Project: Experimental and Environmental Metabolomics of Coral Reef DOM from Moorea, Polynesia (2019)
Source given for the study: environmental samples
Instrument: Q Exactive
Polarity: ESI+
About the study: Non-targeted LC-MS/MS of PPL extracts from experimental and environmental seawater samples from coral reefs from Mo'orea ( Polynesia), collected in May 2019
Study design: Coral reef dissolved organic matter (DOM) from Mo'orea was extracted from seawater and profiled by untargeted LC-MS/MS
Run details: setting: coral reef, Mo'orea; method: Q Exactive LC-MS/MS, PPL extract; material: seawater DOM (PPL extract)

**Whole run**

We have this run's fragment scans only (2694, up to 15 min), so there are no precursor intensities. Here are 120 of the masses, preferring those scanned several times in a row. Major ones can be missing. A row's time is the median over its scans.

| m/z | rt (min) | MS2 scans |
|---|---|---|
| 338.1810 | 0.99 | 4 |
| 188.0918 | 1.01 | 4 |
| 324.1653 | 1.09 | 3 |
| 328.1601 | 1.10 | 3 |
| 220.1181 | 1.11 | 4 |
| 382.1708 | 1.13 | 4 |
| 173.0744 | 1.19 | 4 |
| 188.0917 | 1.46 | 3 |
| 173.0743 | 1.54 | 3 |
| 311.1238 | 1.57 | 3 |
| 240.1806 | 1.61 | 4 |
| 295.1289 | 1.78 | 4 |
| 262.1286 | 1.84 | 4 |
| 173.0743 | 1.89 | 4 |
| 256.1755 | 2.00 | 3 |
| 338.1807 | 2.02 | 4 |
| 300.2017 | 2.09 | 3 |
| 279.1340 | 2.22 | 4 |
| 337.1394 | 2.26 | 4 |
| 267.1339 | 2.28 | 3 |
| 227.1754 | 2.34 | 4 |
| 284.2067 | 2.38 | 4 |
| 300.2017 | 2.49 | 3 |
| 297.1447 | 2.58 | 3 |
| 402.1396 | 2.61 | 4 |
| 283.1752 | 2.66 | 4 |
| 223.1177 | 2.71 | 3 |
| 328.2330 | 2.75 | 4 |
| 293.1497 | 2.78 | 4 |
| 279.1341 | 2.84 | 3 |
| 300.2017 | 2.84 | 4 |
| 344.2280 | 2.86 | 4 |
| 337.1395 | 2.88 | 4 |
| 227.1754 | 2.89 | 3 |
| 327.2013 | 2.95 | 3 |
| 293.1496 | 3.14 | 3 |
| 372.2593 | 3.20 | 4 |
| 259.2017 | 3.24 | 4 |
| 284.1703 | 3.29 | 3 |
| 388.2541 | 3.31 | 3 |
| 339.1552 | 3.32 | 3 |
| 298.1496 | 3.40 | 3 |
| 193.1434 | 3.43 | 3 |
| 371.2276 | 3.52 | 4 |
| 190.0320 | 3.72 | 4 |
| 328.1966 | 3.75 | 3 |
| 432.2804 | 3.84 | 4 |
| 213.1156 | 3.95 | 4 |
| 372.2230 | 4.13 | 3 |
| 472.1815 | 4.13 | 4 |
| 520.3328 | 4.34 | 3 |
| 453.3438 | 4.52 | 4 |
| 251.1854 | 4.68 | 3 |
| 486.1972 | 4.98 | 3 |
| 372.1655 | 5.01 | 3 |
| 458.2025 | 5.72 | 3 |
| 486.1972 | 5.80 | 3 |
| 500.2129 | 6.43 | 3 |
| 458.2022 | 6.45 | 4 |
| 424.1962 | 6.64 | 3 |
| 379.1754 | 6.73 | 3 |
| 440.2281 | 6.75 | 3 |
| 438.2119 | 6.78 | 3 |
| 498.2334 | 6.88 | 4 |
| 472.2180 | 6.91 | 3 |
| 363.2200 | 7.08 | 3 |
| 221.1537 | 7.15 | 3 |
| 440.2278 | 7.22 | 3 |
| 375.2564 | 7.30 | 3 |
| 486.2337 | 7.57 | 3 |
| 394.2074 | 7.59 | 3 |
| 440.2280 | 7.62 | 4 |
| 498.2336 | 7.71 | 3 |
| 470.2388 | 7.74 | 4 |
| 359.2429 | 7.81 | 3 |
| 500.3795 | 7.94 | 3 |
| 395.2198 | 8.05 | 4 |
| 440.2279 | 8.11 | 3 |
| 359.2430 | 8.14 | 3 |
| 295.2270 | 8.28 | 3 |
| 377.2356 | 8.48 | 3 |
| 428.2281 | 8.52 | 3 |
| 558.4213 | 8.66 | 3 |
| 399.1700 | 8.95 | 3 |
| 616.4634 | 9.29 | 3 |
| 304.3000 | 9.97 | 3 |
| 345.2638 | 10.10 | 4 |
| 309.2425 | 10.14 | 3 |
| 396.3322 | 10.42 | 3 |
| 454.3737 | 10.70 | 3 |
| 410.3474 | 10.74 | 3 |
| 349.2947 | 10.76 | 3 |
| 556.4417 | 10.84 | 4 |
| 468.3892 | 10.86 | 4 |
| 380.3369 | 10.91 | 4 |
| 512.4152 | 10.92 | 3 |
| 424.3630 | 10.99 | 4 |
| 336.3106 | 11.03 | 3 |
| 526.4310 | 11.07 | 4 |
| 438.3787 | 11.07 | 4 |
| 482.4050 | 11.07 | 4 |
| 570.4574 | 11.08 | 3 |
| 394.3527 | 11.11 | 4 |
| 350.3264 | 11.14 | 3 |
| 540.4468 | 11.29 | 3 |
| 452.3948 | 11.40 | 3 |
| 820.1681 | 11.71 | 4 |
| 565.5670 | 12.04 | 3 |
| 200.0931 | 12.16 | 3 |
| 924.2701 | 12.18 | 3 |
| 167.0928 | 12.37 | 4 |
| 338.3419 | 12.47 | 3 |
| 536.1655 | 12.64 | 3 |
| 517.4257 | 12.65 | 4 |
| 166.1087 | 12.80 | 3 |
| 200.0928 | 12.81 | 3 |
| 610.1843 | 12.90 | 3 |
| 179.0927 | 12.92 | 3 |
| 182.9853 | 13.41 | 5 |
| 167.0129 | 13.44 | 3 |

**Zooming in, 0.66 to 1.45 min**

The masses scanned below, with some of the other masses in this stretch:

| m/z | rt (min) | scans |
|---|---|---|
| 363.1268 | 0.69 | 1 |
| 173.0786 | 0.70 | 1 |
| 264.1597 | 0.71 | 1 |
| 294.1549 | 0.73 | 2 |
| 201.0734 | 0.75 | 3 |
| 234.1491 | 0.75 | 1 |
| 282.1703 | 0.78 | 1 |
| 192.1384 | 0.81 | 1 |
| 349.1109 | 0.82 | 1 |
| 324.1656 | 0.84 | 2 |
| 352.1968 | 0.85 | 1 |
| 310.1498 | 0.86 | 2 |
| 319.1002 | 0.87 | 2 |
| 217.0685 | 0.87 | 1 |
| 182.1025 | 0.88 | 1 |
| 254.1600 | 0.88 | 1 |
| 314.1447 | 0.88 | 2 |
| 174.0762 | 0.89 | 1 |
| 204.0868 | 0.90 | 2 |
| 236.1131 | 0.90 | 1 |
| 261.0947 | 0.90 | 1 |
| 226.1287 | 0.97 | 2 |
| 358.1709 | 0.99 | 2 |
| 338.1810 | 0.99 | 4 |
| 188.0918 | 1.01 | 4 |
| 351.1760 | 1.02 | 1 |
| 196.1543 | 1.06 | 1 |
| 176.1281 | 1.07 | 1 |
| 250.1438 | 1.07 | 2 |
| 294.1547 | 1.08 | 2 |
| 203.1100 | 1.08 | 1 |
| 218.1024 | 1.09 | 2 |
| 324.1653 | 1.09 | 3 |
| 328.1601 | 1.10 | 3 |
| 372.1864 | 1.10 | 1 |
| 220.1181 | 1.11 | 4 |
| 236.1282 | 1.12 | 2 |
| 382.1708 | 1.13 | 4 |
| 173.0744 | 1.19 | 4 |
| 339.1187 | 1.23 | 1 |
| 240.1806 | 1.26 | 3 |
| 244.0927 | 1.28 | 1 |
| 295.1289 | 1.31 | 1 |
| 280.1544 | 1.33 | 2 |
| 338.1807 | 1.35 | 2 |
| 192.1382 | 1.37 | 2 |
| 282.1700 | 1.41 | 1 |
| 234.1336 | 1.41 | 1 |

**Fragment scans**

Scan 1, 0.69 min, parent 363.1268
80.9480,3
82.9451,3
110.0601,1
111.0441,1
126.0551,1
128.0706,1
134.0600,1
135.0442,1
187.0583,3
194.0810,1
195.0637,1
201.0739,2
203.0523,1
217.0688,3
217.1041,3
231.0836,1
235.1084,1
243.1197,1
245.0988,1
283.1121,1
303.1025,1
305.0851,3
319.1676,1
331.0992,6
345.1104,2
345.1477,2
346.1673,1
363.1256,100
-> Losses from the precursor: C5H8O4 to 231.0836, C6H10O4 to 217.0688, C6H10O5 to 201.0739. Fragments with one fitting formula: 128.0706 C6H10NO2+, 126.0551 C6H8NO2+, 111.0441 C6H7O2+, 110.0601 C6H8NO+. No formula scored well. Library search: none.

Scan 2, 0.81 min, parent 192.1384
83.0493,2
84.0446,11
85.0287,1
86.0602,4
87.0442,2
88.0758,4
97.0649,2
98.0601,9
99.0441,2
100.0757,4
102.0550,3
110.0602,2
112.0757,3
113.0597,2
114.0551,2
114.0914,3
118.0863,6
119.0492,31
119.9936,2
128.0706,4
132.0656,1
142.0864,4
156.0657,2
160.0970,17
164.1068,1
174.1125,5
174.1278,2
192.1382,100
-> Tentatively DEET, CCN(CC)C(=O)c1cccc(C)c1 or a related isomer (C12H17NO, [M+H]+). Confidence 0.58.
Structure candidates for C12H17NO [M+H]+, most likely first: 0.13 DEET, CCN(CC)C(=O)c1cccc(C)c1; 0.87 something else
Peak formulas, by exact mass: m/z 83.0493 C5H7O+; m/z 84.0446 C4H6NO+; m/z 86.0602 C4H8NO+; m/z 88.0758 C4H10NO+; m/z 97.0649 C6H9O+ (C6H9N lost); m/z 98.0601 C5H8NO+ (C7H10 lost); m/z 100.0757 C5H10NO+ (C7H8 lost); m/z 110.0602 C6H8NO+ (C6H10 lost); m/z 112.0757 C6H10NO+ (C6H8 lost); m/z 114.0914 C6H12NO+ (C6H6 lost); m/z 119.0492 C8H7O+ (C4H11N lost); m/z 164.1068 C10H14NO+ (C2H4 lost); m/z 174.1278 C12H16N+ (H2O lost); m/z 192.1382 C12H18NO+ (precursor)

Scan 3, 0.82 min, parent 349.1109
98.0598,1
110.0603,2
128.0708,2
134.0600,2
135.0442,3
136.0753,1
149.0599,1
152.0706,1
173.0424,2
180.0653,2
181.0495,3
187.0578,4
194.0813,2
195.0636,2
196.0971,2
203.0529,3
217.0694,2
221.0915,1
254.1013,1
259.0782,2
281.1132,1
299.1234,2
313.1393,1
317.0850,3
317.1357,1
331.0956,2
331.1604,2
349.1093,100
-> Likely calcium adduct ion: CaC12H25N2O5S+. Confidence 0.51.

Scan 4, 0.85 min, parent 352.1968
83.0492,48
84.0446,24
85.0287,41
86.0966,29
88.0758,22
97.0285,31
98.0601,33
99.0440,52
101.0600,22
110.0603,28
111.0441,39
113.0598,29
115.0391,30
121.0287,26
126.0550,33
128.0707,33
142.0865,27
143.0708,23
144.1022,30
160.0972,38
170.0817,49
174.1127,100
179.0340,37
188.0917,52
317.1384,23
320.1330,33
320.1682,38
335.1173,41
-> Best ion formula, uncertain: C15H30NO8+. This scan alone may not settle the call. Confidence 0.84.
Peak formulas, by exact mass: m/z 83.0492 C5H7O+; m/z 84.0446 C4H6NO+; m/z 85.0287 C4H5O2+; m/z 86.0966 C5H12N+; m/z 88.0758 C4H10NO+; m/z 97.0285 C5H5O2+; m/z 98.0601 C5H8NO+; m/z 99.0440 C5H7O2+; m/z 101.0600 C5H9O2+; m/z 110.0603 C6H8NO+; m/z 111.0441 C6H7O2+; m/z 113.0598 C6H9O2+; m/z 115.0391 C5H7O3+; m/z 121.0287 C7H5O2+; m/z 126.0550 C6H8NO2+; m/z 128.0707 C6H10NO2+; m/z 142.0865 C7H12NO2+; m/z 143.0708 C7H11O3+; m/z 144.1022 C7H14NO2+; m/z 160.0972 C7H14NO3+; m/z 170.0817 C8H12NO3+; m/z 174.1127 C8H16NO3+; m/z 179.0340 C9H7O4+; m/z 188.0917 C8H14NO4+

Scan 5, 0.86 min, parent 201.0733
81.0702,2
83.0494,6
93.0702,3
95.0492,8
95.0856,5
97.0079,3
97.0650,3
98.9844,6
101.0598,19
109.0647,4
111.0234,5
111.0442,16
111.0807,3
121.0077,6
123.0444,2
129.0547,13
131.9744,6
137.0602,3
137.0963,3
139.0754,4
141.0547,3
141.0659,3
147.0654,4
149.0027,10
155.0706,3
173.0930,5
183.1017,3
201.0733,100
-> C7H14NaO5+; most likely C7H14O5 as [M+Na]+. No structure assigned. This scan alone may not settle the call. Confidence 0.73.
Peak formulas, by exact mass: m/z 81.0702 C6H9+; m/z 83.0494 C5H7O+; m/z 93.0702 C7H9+; m/z 95.0492 C6H7O+; m/z 97.0650 C6H9O+; m/z 101.0598 C5H9O2+; m/z 109.0647 C7H9O+; m/z 111.0442 C6H7O2+; m/z 123.0444 C7H7O2+; m/z 129.0547 C6H9O3+; m/z 141.0547 C7H9O3+; m/z 147.0654 C6H11O4+ (CH3NaO lost); m/z 201.0733 C7H14NaO5+ (precursor)

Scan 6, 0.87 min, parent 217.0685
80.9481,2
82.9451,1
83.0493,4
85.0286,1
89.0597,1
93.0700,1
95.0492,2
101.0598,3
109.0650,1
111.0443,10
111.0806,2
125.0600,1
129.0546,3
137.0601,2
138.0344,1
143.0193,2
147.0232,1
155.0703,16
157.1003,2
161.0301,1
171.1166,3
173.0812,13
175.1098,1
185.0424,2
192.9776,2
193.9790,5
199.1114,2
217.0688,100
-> Composition C7H14NaO6+; not identified further. This scan alone may not settle the call.

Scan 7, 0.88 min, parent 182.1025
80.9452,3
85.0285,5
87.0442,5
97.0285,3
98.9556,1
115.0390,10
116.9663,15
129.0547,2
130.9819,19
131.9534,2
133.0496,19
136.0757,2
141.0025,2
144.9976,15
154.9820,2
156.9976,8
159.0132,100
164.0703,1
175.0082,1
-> C6H16NO5+; most likely C6H12O5 as [M+NH4]+. No structure assigned. Some main peaks are unassigned, so the spectrum may be mixed.

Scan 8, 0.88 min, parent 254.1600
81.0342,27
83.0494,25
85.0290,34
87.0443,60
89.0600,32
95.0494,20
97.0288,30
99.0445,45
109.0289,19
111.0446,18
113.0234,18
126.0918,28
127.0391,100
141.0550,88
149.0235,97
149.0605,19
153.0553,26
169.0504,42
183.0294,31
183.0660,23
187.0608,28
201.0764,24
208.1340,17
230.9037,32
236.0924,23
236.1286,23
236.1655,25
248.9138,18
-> Composition C10H24NO6+; not identified further. This scan alone may not settle the call. Confidence 0.91.
Peak formulas, by exact mass: m/z 81.0342 C5H5O+; m/z 83.0494 C5H7O+; m/z 85.0290 C4H5O2+; m/z 87.0443 C4H7O2+; m/z 89.0600 C4H9O2+; m/z 95.0494 C6H7O+; m/z 97.0288 C5H5O2+; m/z 99.0445 C5H7O2+; m/z 109.0289 C6H5O2+; m/z 111.0446 C6H7O2+; m/z 113.0234 C5H5O3+; m/z 127.0391 C6H7O3+; m/z 141.0550 C7H9O3+

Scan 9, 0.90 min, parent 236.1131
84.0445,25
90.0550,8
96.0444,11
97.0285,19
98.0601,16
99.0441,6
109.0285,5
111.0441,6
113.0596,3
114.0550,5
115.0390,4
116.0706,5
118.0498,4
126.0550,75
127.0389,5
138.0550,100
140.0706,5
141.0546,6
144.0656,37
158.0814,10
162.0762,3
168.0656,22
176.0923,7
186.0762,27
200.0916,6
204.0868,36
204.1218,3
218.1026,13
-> [M+H]+ of C9H17NO6; probably Methyl 2-acetamido-2-deoxy-glucopyranoside, COC1OC(CO)C(O)C(O)C1NC(C)=O or a near isomer. Confidence 0.78. Likely class: Organooxygen compounds.
Peak formulas, by exact mass: m/z 84.0445 C4H6NO+; m/z 90.0550 C3H8NO2+; m/z 96.0444 C5H6NO+; m/z 97.0285 C5H5O2+; m/z 98.0601 C5H8NO+; m/z 99.0441 C5H7O2+; m/z 109.0285 C6H5O2+; m/z 111.0441 C6H7O2+; m/z 114.0550 C5H8NO2+; m/z 115.0390 C5H7O3+; m/z 116.0706 C5H10NO2+; m/z 126.0550 C6H8NO2+; m/z 127.0389 C6H7O3+; m/z 138.0550 C7H8NO2+; m/z 140.0706 C7H10NO2+; m/z 141.0546 C7H9O3+; m/z 144.0656 C6H10NO3+ (C3H8O3 lost); m/z 158.0814 C7H12NO3+ (C2H6O3 lost); m/z 168.0656 C8H10NO3+; m/z 176.0923 C7H14NO4+ (C2H4O2 lost); m/z 186.0762 C8H12NO4+; m/z 200.0916 C9H14NO4+ (2 H2O lost); m/z 204.0868 C8H14NO5+ (CH4O lost); m/z 218.1026 C9H16NO5+ (H2O lost)

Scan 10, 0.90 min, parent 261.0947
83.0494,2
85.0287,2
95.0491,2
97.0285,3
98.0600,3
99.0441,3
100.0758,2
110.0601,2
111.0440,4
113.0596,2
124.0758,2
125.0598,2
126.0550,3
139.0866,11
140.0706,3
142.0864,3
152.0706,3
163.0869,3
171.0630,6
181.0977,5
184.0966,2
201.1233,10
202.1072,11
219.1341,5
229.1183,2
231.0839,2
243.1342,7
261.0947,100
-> Losses from the precursor: CH2O to 231.0839. Fragments with one fitting formula: 152.0706 C8H10NO2+, 142.0864 C7H12NO2+, 140.0706 C7H10NO2+, 139.0866 C7H11N2O+, 126.0550 C6H8NO2+, 125.0598 C7H9O2+, 124.0758 C7H10NO+, 111.0440 C6H7O2+, 110.0601 C6H8NO+, 100.0758 C5H10NO+, 99.0441 C5H7O2+, 98.0600 C5H8NO+, 97.0285 C5H5O2+, 95.0491 C6H7O+, 85.0287 C4H5O2+, 83.0494 C5H7O+. No formula scored well. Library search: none.

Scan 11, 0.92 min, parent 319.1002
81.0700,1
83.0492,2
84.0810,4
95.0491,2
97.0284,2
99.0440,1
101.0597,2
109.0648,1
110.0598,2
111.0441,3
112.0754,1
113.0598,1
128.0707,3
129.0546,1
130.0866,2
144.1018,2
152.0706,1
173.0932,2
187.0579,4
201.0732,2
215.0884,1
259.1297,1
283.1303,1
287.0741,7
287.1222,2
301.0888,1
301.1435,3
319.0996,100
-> Losses from the precursor: H2O to 301.0888, CH4O to 287.0741, C5H8O4 to 187.0579. Fragments with one fitting formula: 152.0706 C8H10NO2+, 144.1018 C7H14NO2+, 130.0866 C6H12NO2+, 129.0546 C6H9O3+, 128.0707 C6H10NO2+, 113.0598 C6H9O2+, 112.0754 C6H10NO+, 111.0441 C6H7O2+, 110.0598 C6H8NO+, 109.0648 C7H9O+, 101.0597 C5H9O2+, 99.0440 C5H7O2+, 97.0284 C5H5O2+, 95.0491 C6H7O+, 84.0810 C5H10N+, 83.0492 C5H7O+, 81.0700 C6H9+. Often a marker: 84.0810 (lysine or pipecolate immonium); isomers are possible. No formula scored well. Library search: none.

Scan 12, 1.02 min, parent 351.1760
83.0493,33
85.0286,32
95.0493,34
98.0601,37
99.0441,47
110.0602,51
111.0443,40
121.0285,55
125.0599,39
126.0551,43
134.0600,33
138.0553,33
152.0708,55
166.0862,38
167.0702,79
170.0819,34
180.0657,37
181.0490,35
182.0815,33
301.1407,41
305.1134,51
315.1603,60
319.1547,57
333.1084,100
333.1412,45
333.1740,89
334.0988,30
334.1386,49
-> Best ion formula, uncertain: C14H27N2O8+. Another ion of the same compound would help confirm this. Confidence 0.77.
Peak formulas, by exact mass: m/z 83.0493 C5H7O+; m/z 85.0286 C4H5O2+; m/z 95.0493 C6H7O+; m/z 98.0601 C5H8NO+; m/z 99.0441 C5H7O2+; m/z 110.0602 C6H8NO+; m/z 111.0443 C6H7O2+; m/z 121.0285 C7H5O2+; m/z 125.0599 C7H9O2+; m/z 126.0551 C6H8NO2+; m/z 134.0600 C8H8NO+; m/z 138.0553 C7H8NO2+; m/z 152.0708 C8H10NO2+; m/z 166.0862 C9H12NO2+; m/z 167.0702 C9H11O3+; m/z 170.0819 C8H12NO3+; m/z 180.0657 C9H10NO3+; m/z 181.0490 C9H9O4+; m/z 182.0815 C9H12NO3+; m/z 301.1407 C13H21N2O6+; m/z 333.1412 C14H23NO8+•

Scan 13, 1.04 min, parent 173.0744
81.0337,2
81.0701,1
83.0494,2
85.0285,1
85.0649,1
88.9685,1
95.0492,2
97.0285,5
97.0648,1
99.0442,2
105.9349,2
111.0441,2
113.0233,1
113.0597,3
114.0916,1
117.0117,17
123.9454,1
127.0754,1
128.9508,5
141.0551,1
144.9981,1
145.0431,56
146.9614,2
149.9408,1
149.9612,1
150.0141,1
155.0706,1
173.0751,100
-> C7H13N2OS+; most likely C7H12N2OS as [M+H]+. No structure assigned. This scan alone may not settle the call. Confidence 0.84.
Peak formulas, by exact mass: m/z 95.0492 C6H7O+ (CH6N2S lost); m/z 117.0117 C3H5N2OS+ (C4H8 lost); m/z 145.0431 C5H9N2OS+ (C2H4 lost); m/z 173.0751 C7H13N2OS+ (precursor)

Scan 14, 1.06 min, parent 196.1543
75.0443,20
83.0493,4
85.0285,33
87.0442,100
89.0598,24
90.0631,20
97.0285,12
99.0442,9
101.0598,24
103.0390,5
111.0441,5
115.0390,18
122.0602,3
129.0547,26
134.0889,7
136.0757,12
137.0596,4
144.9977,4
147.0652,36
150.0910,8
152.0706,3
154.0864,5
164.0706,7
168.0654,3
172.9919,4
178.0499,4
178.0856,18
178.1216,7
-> C8H22NO4+; most likely C8H18O4 as [M+NH4]+. No structure assigned. Confidence 0.84.
Peak formulas, by exact mass: m/z 75.0443 C3H7O2+; m/z 83.0493 C5H7O+; m/z 85.0285 C4H5O2+; m/z 87.0442 C4H7O2+; m/z 89.0598 C4H9O2+; m/z 99.0442 C5H7O2+; m/z 101.0598 C5H9O2+; m/z 103.0390 C4H7O3+

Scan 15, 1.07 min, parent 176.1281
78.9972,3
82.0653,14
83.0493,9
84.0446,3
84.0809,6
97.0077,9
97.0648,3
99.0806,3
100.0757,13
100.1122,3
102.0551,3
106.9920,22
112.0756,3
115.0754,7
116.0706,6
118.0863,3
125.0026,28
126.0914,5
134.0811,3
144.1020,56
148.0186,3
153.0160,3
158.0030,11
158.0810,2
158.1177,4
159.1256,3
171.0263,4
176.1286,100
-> C8H18NO3+; most likely C8H17NO3 as [M+H]+. No structure assigned. This scan alone may not settle the call. Confidence 0.71.
Peak formulas, by exact mass: m/z 82.0653 C5H8N+; m/z 83.0493 C5H7O+; m/z 84.0446 C4H6NO+; m/z 84.0809 C5H10N+ (C3H8O3 lost); m/z 97.0648 C6H9O+; m/z 99.0806 C6H11O+ (C2H7NO2 lost); m/z 100.0757 C5H10NO+ (C3H8O2 lost); m/z 100.1122 C6H14N+ (C2H4O3 lost); m/z 102.0551 C4H8NO2+ (C4H10O lost); m/z 112.0756 C6H10NO+; m/z 115.0754 C6H11O2+ (C2H7NO lost); m/z 116.0706 C5H10NO2+ (C3H8O lost); m/z 118.0863 C5H12NO2+ (C3H6O lost); m/z 126.0914 C7H12NO+; m/z 134.0811 C5H12NO3+ (C3H6 lost); m/z 144.1020 C7H14NO2+ (CH4O lost); m/z 158.1177 C8H16NO2+ (H2O lost); m/z 176.1286 C8H18NO3+ (precursor)

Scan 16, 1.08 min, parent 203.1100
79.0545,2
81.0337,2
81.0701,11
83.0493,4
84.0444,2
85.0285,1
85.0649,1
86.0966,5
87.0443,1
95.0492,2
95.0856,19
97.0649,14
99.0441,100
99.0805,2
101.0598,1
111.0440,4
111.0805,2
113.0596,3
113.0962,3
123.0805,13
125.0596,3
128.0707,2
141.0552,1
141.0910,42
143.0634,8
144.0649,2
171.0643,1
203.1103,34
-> Best ion formula, uncertain: C10H19O2S+. Confidence 0.82.
Peak formulas, by exact mass: m/z 81.0701 C6H9+; m/z 83.0493 C5H7O+; m/z 95.0856 C7H11+; m/z 97.0649 C6H9O+; m/z 99.0441 C5H7O2+; m/z 123.0805 C8H11O+; m/z 141.0910 C8H13O2+ (C2H6S lost); m/z 203.1103 C10H19O2S+ (precursor)

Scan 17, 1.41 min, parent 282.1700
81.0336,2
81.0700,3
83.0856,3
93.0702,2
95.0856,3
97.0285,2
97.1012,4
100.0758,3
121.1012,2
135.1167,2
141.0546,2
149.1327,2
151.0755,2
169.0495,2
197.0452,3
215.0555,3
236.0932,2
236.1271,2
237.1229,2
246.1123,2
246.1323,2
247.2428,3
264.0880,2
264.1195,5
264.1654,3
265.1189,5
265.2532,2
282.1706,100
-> Best ion formula, uncertain: C15H24NO4+. Confidence 0.52.
Peak formulas, by exact mass: m/z 81.0336 C5H5O+; m/z 81.0700 C6H9+; m/z 83.0856 C6H11+; m/z 93.0702 C7H9+; m/z 95.0856 C7H11+; m/z 97.0285 C5H5O2+; m/z 97.1012 C7H13+; m/z 100.0758 C5H10NO+; m/z 121.1012 C9H13+; m/z 135.1167 C10H15+; m/z 141.0546 C7H9O3+; m/z 149.1327 C11H17+; m/z 151.0755 C9H11O2+; m/z 169.0495 C8H9O4+; m/z 282.1706 C15H24NO4+ (precursor)

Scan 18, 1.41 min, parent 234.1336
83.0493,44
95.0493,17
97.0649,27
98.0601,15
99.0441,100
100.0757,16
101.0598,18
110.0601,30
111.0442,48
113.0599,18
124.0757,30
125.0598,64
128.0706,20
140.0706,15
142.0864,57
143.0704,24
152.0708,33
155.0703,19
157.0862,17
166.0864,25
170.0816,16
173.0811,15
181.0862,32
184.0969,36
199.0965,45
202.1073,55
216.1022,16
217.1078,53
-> Tentatively N-(4-hydroxy-2,5-dimethoxy-6-methyloxan-3-yl)acetamide, COC1OC(C)C(OC)C(O)C1NC(C)=O or a related isomer (C10H19NO5, [M+H]+). Confidence 0.50. Likely class: Organooxygen compounds.
Peak formulas, by exact mass: m/z 83.0493 C5H7O+; m/z 95.0493 C6H7O+; m/z 97.0649 C6H9O+; m/z 98.0601 C5H8NO+; m/z 99.0441 C5H7O2+; m/z 100.0757 C5H10NO+; m/z 101.0598 C5H9O2+; m/z 110.0601 C6H8NO+; m/z 111.0442 C6H7O2+; m/z 113.0599 C6H9O2+; m/z 124.0757 C7H10NO+; m/z 125.0598 C7H9O2+; m/z 128.0706 C6H10NO2+; m/z 140.0706 C7H10NO2+; m/z 142.0864 C7H12NO2+ (C3H8O3 lost); m/z 143.0704 C7H11O3+ (C3H9NO2 lost); m/z 152.0708 C8H10NO2+; m/z 155.0703 C8H11O3+; m/z 157.0862 C8H13O3+ (C2H7NO2 lost); m/z 166.0864 C9H12NO2+; m/z 170.0816 C8H12NO3+; m/z 173.0811 C8H13O4+ (C2H7NO lost); m/z 181.0862 C10H13O3+ (2 H2O + NH3 lost); m/z 184.0969 C9H14NO3+; m/z 199.0965 C10H15O4+ (H2O + NH3 lost); m/z 202.1073 C9H16NO4+ (CH4O lost); m/z 217.1078 C10H17O5+ (NH3 lost)

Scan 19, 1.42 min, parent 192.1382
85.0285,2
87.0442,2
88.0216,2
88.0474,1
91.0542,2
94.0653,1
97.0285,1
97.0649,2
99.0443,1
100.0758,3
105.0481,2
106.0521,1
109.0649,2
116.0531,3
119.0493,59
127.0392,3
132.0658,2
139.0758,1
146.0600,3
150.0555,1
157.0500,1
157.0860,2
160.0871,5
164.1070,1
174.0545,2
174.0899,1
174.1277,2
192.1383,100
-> Composition C12H18NO+; not identified further. Confidence 0.98. Likely class: Benzene and substituted derivatives. This scan alone may not settle the call.
Peak formulas, by exact mass: m/z 100.0758 C5H10NO+ (C7H8 lost); m/z 119.0493 C8H7O+ (C4H11N lost); m/z 192.1383 C12H18NO+ (precursor)

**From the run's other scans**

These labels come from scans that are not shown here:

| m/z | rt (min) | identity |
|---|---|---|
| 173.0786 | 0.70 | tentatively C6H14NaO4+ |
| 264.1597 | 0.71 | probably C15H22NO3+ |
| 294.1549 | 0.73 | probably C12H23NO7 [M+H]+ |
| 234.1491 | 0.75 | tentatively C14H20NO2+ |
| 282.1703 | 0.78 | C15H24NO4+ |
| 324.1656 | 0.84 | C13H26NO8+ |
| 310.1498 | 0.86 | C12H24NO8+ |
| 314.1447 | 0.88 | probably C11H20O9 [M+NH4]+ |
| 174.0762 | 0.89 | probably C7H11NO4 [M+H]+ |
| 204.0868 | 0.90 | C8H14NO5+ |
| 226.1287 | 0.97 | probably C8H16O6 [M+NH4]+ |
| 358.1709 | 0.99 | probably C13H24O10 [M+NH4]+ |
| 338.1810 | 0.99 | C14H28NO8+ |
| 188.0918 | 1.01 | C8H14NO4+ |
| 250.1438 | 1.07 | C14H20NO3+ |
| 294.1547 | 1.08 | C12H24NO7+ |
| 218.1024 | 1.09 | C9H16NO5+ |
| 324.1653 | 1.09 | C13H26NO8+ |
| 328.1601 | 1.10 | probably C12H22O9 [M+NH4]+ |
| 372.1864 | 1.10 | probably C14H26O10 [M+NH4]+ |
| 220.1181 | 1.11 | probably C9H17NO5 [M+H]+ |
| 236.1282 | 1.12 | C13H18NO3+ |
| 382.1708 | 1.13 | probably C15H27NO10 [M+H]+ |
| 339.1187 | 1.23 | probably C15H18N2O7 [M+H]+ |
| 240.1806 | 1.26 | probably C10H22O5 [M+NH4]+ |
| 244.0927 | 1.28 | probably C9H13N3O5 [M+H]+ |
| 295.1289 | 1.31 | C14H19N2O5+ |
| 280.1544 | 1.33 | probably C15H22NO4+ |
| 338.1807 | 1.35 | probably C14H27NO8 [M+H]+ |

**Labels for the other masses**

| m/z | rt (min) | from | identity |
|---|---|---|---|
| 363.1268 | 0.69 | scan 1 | unknown |
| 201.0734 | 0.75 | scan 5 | probably C7H14O5 [M+Na]+ |
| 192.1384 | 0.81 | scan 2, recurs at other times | tentatively DEET or an isomer, C12H17NO [M+H]+ (perhaps background, or a peak's tail) |
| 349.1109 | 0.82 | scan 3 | probably a calcium adduct ion |
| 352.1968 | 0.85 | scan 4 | tentatively C15H30NO8+ |
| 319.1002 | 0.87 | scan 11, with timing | probably [M+Na]+ of the molecule that gives 314.1447 (C11H20O9) |
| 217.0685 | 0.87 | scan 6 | probably C7H14NaO6+ |
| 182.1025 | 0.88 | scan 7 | probably C6H12O5 [M+NH4]+ (the spectrum may be mixed) |
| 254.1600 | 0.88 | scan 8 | probably C10H24NO6+ |
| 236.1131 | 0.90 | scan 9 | likely Methyl 2-acetamido-2-deoxy-glucopyranoside or an isomer, C9H17NO6 [M+H]+ |
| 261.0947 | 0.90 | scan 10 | unknown |
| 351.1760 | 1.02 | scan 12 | tentatively C14H27N2O8+ |
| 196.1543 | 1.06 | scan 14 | probably C8H18O4 [M+NH4]+ |
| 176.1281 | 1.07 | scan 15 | probably C8H17NO3 [M+H]+ |
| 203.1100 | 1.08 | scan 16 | tentatively C10H19O2S+ |
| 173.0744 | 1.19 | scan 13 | probably C7H12N2OS [M+H]+ |
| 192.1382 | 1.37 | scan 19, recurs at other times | probably C12H18NO+ (perhaps background, or a peak's tail) |
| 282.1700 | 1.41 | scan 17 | tentatively C15H24NO4+ |
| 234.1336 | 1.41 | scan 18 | tentatively N-(4-hydroxy-2,5-dimethoxy-6-methyloxan-3-yl)acetamide or an isomer, C10H19NO5 [M+H]+ |

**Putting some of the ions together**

- At 0.88 min, 2 masses probably come from one molecule, C11H20O9: 314.1447 [M+NH4]+ and 319.1002 [M+Na]+.